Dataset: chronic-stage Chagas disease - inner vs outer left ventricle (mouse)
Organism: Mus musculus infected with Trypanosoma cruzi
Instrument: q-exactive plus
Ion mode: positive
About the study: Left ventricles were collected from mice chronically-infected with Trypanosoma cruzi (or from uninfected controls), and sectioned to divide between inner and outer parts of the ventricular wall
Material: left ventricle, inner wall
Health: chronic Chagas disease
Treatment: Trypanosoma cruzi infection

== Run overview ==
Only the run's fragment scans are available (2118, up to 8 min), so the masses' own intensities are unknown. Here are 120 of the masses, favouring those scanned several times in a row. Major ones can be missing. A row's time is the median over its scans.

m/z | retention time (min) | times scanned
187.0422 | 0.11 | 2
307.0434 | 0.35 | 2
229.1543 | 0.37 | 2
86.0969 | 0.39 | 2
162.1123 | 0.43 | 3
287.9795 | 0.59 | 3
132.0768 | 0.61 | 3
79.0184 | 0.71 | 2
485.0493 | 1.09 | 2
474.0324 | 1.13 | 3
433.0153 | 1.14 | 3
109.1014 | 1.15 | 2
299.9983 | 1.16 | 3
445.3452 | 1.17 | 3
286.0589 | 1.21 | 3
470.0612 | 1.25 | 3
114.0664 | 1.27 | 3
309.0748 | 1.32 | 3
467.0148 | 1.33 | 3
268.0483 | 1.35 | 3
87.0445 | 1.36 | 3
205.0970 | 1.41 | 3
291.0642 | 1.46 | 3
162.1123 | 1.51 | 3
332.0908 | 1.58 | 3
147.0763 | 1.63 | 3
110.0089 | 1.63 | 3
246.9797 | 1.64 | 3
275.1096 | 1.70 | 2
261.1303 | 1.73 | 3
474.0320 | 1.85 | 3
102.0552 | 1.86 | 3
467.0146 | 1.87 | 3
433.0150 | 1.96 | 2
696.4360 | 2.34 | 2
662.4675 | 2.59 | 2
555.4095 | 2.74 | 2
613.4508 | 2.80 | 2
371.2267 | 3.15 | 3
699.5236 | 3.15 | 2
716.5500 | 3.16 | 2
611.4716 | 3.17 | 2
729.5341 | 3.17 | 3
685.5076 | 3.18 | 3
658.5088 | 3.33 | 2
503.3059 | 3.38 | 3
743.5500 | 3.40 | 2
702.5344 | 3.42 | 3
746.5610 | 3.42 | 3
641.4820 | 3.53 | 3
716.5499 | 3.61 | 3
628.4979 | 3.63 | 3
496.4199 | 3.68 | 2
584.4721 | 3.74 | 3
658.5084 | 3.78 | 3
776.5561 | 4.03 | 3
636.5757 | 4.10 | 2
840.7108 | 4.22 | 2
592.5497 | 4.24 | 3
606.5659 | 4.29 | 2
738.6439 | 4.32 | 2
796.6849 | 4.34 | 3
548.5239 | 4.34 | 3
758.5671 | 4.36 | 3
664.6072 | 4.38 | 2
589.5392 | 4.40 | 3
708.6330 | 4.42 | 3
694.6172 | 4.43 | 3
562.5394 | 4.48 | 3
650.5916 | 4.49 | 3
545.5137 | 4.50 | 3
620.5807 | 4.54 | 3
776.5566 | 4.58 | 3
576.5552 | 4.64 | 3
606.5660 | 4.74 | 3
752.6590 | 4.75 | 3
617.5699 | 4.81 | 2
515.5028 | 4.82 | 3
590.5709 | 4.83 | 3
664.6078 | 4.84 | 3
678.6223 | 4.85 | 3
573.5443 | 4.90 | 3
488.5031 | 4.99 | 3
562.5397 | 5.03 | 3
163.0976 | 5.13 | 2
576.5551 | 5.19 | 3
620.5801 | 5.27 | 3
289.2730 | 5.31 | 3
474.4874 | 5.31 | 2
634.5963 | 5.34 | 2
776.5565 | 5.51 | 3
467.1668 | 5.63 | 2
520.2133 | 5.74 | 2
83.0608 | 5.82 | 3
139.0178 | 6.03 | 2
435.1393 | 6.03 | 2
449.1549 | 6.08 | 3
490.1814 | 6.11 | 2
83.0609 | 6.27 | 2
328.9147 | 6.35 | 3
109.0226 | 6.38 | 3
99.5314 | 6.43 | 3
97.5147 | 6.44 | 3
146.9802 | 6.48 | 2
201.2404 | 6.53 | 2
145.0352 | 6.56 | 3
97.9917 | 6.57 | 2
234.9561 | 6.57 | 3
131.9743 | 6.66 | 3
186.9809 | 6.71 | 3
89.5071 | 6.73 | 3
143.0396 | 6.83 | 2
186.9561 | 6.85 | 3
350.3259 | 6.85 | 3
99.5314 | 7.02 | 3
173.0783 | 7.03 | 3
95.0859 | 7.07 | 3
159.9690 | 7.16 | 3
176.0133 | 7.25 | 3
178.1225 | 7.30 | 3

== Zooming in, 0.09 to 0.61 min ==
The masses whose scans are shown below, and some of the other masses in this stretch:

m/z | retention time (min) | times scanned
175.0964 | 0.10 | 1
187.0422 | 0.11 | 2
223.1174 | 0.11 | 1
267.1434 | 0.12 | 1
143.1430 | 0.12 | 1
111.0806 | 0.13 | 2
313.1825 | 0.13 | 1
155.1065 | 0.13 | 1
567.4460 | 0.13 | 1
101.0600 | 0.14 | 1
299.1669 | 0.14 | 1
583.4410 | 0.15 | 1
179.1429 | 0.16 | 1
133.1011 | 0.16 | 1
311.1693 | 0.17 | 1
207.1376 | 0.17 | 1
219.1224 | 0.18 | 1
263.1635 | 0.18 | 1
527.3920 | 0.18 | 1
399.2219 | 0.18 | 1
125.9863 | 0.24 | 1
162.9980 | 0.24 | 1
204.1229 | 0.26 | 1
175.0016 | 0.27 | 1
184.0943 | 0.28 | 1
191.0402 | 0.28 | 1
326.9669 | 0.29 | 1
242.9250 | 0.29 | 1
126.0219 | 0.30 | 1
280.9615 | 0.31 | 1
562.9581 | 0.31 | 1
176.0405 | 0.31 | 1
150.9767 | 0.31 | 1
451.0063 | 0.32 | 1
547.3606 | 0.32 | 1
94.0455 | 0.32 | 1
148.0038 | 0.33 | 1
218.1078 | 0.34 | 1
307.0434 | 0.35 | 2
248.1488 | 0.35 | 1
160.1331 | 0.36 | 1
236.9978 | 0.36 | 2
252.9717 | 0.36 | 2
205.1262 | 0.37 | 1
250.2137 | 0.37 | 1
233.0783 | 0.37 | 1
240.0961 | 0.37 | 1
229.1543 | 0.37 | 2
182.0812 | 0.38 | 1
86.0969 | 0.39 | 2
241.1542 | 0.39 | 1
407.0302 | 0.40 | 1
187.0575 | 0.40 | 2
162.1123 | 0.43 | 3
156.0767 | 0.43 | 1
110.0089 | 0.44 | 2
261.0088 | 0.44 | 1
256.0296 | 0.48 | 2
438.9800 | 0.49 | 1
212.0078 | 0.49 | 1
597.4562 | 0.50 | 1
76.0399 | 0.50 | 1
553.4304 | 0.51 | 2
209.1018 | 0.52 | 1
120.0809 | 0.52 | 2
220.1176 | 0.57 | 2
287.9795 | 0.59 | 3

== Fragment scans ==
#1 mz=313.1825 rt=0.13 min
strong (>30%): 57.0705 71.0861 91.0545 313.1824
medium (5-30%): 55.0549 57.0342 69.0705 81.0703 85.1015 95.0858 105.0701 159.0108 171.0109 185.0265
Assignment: The ion is C17H29O3S+. A better scan would help confirm this.
Assigned peaks: 55.0549 = C4H7+; 57.0342 = C3H5O+; 57.0705 = C4H9+; 69.0705 = C5H9+; 71.0861 = C5H11+; 81.0703 = C6H9+; 85.1015 = C6H13+; 91.0545 = C7H7+; 95.0858 = C7H11+; 105.0701 = C8H9+; 159.0108 = C6H7O3S+ (C11H22 lost); 171.0109 = C7H7O3S+ (C10H22 lost); 185.0265 = C8H9O3S+ (C9H20 lost); 313.1824 = precursor

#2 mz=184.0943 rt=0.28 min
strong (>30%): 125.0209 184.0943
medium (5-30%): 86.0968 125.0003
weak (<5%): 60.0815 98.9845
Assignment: [M+Na]+ of C7H15NO3; best candidate, uncertain: Carnitine, C[N+](C)(C)CC(O)CC(=O)O.
Assigned peaks: 86.0968 = C5H12N+ (C2H3NaO3 lost); 125.0209 = C4H6NaO3+ (C3H9N lost); 184.0943 = precursor
Chance of each structure for C7H16NO3 [M+Na]+: 64% Carnitine, C[N+](C)(C)CC(O)CC(=O)O; 36% something else

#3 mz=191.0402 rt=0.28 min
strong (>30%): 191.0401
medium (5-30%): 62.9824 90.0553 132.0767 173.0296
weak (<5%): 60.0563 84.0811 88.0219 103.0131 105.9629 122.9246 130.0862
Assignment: Neutral losses: H2O to 173.0296.

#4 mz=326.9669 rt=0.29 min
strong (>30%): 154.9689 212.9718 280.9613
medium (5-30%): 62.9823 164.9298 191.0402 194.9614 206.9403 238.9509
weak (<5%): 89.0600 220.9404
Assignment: Likely inorganic or metal-containing ion.

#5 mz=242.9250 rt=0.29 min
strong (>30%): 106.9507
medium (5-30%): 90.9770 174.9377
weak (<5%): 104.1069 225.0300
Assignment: Likely inorganic or metal-containing ion.

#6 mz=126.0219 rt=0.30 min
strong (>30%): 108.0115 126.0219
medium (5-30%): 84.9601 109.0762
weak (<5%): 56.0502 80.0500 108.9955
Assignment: Taurine, NCCS(=O)(=O)O or a close isomer (C2H7NO3S, [M+H]+).
Assigned peaks: 108.0115 = C2H6NO2S+ (H2O lost); 108.9955 = C2H5O3S+ (NH3 lost); 126.0219 = precursor
Chance of each structure for C2H7NO3S [M+H]+: 49% Taurine, NCCS(=O)(=O)O; 51% something else

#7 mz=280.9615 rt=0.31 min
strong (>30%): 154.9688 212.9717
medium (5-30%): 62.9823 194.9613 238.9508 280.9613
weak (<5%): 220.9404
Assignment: Likely inorganic or metal-containing ion.

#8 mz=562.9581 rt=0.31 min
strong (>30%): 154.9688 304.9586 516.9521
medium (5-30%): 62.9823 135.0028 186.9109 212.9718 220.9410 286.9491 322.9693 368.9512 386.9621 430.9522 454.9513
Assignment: Likely inorganic or metal-containing ion.

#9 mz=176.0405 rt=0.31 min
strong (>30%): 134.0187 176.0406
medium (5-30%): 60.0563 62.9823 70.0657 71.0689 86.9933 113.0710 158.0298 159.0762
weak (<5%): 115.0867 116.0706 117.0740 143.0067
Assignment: Neutral losses: H2O to 158.0298.

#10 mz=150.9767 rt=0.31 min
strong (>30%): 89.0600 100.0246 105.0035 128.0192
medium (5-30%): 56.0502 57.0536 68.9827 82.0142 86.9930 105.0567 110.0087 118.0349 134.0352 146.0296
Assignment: Unknown.

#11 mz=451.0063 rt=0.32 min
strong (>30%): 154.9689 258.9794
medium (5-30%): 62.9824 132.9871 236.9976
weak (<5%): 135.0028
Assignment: Likely inorganic or metal-containing ion.

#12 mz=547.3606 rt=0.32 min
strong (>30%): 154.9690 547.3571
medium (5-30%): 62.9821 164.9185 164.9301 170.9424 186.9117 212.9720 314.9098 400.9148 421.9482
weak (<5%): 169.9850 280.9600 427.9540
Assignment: Unknown.

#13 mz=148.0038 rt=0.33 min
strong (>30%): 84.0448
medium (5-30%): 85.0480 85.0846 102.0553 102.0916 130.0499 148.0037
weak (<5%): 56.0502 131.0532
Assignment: Comes out with scan 6, and together they fit one molecule, C2H7NO3S, as [M+H]+ there and [M+Na]+ here. So this ion is probably C2H7NNaO3S+.

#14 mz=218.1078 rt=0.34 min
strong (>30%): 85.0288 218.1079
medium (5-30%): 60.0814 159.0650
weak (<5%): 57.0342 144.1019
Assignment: Small ions: 60.0814 C3H10N+.

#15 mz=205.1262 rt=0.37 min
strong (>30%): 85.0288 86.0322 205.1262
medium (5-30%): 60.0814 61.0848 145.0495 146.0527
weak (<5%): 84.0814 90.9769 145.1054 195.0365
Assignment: The ion is C9H18NO4+. The selected precursor is its M+1 isotope peak.

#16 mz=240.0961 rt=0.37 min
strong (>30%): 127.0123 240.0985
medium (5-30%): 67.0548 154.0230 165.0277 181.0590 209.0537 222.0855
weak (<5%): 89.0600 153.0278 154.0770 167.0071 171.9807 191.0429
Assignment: Tentative composition C13H17ClNO+. The selected precursor is its M+2 isotope peak.

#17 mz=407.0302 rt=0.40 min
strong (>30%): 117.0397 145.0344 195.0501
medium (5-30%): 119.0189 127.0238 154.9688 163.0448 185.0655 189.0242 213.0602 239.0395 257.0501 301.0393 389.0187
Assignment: No confident match or formula.

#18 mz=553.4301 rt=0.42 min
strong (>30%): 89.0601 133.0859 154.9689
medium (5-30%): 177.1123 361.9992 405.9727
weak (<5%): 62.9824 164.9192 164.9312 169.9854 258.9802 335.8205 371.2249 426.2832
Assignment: Tentative composition C29H61O9+. This ion alone may not settle the call.
Assigned peaks: 89.0601 = C4H9O2+

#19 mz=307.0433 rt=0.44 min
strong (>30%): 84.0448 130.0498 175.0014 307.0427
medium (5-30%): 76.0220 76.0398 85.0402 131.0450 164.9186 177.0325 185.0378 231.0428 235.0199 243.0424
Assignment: Candidate ion formulas, none certain: C8H12N4O7P+ 0.35. Neutral losses: C5H8O4 to 175.0014. Small ions: 130.0498 C5H8NO3+, 85.0402 C3H5N2O+, 84.0448 C4H6NO+, 76.0398 C2H6NO2+.

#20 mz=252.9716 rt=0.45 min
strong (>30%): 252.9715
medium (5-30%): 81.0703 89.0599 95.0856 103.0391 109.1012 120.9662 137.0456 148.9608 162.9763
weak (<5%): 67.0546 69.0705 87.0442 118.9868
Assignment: The ion is C4H7NaO9P+. A better scan would help confirm this.

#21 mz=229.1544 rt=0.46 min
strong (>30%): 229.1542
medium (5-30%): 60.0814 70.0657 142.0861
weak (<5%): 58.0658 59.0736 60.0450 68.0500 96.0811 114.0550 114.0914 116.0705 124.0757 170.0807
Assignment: [M]+ of C11H21N2O3, probably Tmap, CC(C(=O)N1CCCC1C(=O)[O-])[N+](C)(C)C. Likely class: Carboxylic acids and derivatives.
Assigned peaks: 58.0658 = C3H8N+ (C8H13NO3 lost); 60.0814 = C3H10N+ protonated trimethylamine; 70.0657 = C4H8N+ pyrrolinium (proline/pyrrolidine immonium); 114.0550 = C5H8NO2+ (C6H13NO lost); 114.0914 = C6H12NO+ (C5H9NO2 lost); 124.0757 = C7H10NO+ (C4H11NO2 lost); 142.0861 = C7H12NO2+ (C4H9NO lost); 229.1542 = precursor
Chance of each structure for C11H20N2O3 [M]+: 70% Tmap, CC(C(=O)N1CCCC1C(=O)[O-])[N+](C)(C)C; 30% something else

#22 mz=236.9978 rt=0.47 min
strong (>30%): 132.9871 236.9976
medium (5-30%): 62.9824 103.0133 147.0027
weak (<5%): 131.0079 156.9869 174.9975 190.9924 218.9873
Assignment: Candidate ion formulas, none certain: C7H10O5PS+ 0.40; C8H10ClO4S+ 0.11.

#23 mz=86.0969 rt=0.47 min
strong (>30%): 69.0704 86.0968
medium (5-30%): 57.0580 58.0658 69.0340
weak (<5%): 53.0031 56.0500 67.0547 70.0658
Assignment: C5H12N+; most likely C5H11N as [M+H]+. No structure assigned.
Assigned peaks: 56.0500 = C3H6N+ (C2H6 lost); 58.0658 = C3H8N+ (C2H4 lost); 69.0704 = C5H9+ (NH3 lost); 86.0968 = precursor

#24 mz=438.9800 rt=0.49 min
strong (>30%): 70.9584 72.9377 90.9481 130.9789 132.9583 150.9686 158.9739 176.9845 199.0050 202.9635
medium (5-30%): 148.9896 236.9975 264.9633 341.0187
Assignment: Likely inorganic or metal-containing ion.

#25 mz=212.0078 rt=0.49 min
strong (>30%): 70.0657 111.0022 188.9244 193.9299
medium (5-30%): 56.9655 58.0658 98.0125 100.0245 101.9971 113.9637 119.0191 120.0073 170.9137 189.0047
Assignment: No confident match or formula.

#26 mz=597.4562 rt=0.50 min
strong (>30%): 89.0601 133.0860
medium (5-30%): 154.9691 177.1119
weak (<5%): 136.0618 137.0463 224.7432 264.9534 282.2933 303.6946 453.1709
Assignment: C31H65O10+; most likely C31H64O10 as [M+H]+. No structure assigned.
Assigned peaks: 89.0601 = C4H9O2+
Chance of each structure for C31H64O10 [M+H]+: 15% CCCCCCCCCCCCCOCCOCCOCCOCCOCCOCCOCCOCCOCCO; 85% something else

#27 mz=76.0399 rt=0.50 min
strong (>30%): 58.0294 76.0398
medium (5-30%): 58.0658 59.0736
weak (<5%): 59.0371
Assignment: Tentative composition C2H6NO2+.
Assigned peaks: 58.0294 = C2H4NO+ (H2O lost); 76.0398 = precursor
Chance of each structure for C2H5NO2 [M+H]+: 18% Glycine, NCC(=O)O; 10% 2-hydroxyacetamide, NC(=O)CO; 5% 2-aminooxiran-2-ol, NC1(O)CO1; 4% 3-aminooxiran-2-ol, NC1OC1O; 4% Acetohydroxamic acid, CC(=O)NO; 59% something else

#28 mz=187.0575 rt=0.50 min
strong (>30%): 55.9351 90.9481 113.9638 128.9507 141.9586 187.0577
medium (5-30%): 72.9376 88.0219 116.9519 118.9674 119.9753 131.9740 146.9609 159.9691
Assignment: Likely inorganic or metal-containing ion. A better scan would help confirm this.

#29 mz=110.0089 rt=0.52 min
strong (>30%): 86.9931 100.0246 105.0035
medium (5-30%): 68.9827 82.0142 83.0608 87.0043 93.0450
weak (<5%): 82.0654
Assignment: Reads as magnesium adduct ion (MgC3H4NO2+).

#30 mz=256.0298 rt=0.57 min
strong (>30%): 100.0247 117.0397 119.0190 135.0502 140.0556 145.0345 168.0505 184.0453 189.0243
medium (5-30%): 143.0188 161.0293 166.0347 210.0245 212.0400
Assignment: Neutral losses: CO2 to 212.0400, CH2O2 to 210.0245.

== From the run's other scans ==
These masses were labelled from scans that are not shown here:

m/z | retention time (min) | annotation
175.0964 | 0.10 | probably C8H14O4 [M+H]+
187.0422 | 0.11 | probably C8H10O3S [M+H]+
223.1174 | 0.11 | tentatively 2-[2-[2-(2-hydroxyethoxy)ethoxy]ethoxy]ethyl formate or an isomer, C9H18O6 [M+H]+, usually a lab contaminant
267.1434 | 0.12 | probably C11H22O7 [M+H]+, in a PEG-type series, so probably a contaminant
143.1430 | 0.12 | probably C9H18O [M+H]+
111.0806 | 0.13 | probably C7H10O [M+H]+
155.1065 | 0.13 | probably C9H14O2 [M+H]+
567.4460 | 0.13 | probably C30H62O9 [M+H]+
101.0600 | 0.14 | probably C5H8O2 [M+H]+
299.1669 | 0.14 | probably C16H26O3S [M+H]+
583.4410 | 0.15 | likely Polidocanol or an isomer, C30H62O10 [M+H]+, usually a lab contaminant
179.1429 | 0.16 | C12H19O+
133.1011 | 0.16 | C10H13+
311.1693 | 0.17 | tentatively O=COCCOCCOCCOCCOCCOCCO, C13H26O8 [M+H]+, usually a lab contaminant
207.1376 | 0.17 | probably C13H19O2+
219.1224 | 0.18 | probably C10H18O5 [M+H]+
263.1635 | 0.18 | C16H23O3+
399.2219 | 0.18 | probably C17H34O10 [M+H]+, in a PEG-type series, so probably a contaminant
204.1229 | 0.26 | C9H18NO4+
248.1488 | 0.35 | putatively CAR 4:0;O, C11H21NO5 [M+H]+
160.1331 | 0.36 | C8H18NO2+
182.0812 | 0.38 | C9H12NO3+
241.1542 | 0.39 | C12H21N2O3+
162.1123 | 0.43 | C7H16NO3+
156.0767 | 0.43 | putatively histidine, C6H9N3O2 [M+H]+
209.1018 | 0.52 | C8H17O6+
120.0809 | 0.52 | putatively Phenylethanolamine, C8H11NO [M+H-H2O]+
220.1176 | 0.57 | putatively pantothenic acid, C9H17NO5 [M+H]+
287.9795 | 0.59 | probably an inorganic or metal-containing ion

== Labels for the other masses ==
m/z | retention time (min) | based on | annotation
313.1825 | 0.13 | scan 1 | probably C17H29O3S+
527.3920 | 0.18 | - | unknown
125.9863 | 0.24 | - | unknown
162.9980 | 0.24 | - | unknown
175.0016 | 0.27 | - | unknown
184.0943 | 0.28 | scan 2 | tentatively Carnitine, C7H15NO3 [M+Na]+
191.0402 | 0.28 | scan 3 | unknown
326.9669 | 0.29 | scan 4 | probably an inorganic or metal-containing ion
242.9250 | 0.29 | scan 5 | probably an inorganic or metal-containing ion
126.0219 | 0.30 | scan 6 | Taurine or an isomer, C2H7NO3S [M+H]+
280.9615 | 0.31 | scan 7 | probably an inorganic or metal-containing ion
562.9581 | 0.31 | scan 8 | probably an inorganic or metal-containing ion
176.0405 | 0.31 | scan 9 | unknown
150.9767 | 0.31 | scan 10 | unknown
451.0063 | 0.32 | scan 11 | probably an inorganic or metal-containing ion
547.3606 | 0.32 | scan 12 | unknown
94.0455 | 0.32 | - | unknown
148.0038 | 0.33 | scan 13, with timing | probably [M+Na]+ of the molecule that gives 126.0219 (Taurine or an isomer)
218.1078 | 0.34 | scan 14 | unknown
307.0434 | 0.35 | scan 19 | unknown
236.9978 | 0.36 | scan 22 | unknown
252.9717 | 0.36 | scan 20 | probably C4H7NaO9P+
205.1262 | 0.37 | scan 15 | perhaps an isotope peak of C9H18NO4+
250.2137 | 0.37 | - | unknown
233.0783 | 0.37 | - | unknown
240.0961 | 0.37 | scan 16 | perhaps an isotope peak of C13H17ClNO+
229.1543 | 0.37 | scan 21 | likely Tmap, C11H21N2O3 [M]+
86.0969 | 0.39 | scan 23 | probably C5H11N [M+H]+
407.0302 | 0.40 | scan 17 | unknown
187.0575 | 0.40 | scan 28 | probably an inorganic or metal-containing ion
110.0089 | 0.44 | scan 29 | probably a magnesium adduct ion
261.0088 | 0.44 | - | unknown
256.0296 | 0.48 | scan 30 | unknown
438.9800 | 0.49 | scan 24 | probably an inorganic or metal-containing ion
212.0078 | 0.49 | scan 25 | unknown
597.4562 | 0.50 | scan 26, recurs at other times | probably C31H64O10 [M+H]+ (perhaps background, or a peak's tail)
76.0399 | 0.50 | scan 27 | tentatively C2H6NO2+
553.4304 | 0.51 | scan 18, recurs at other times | tentatively C29H61O9+ (perhaps background, or a peak's tail)

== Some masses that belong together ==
- At 0.30 min, 2 masses probably come from one molecule, Taurine or an isomer (C2H7NO3S): 126.0219 [M+H]+ and 148.0038 [M+Na]+.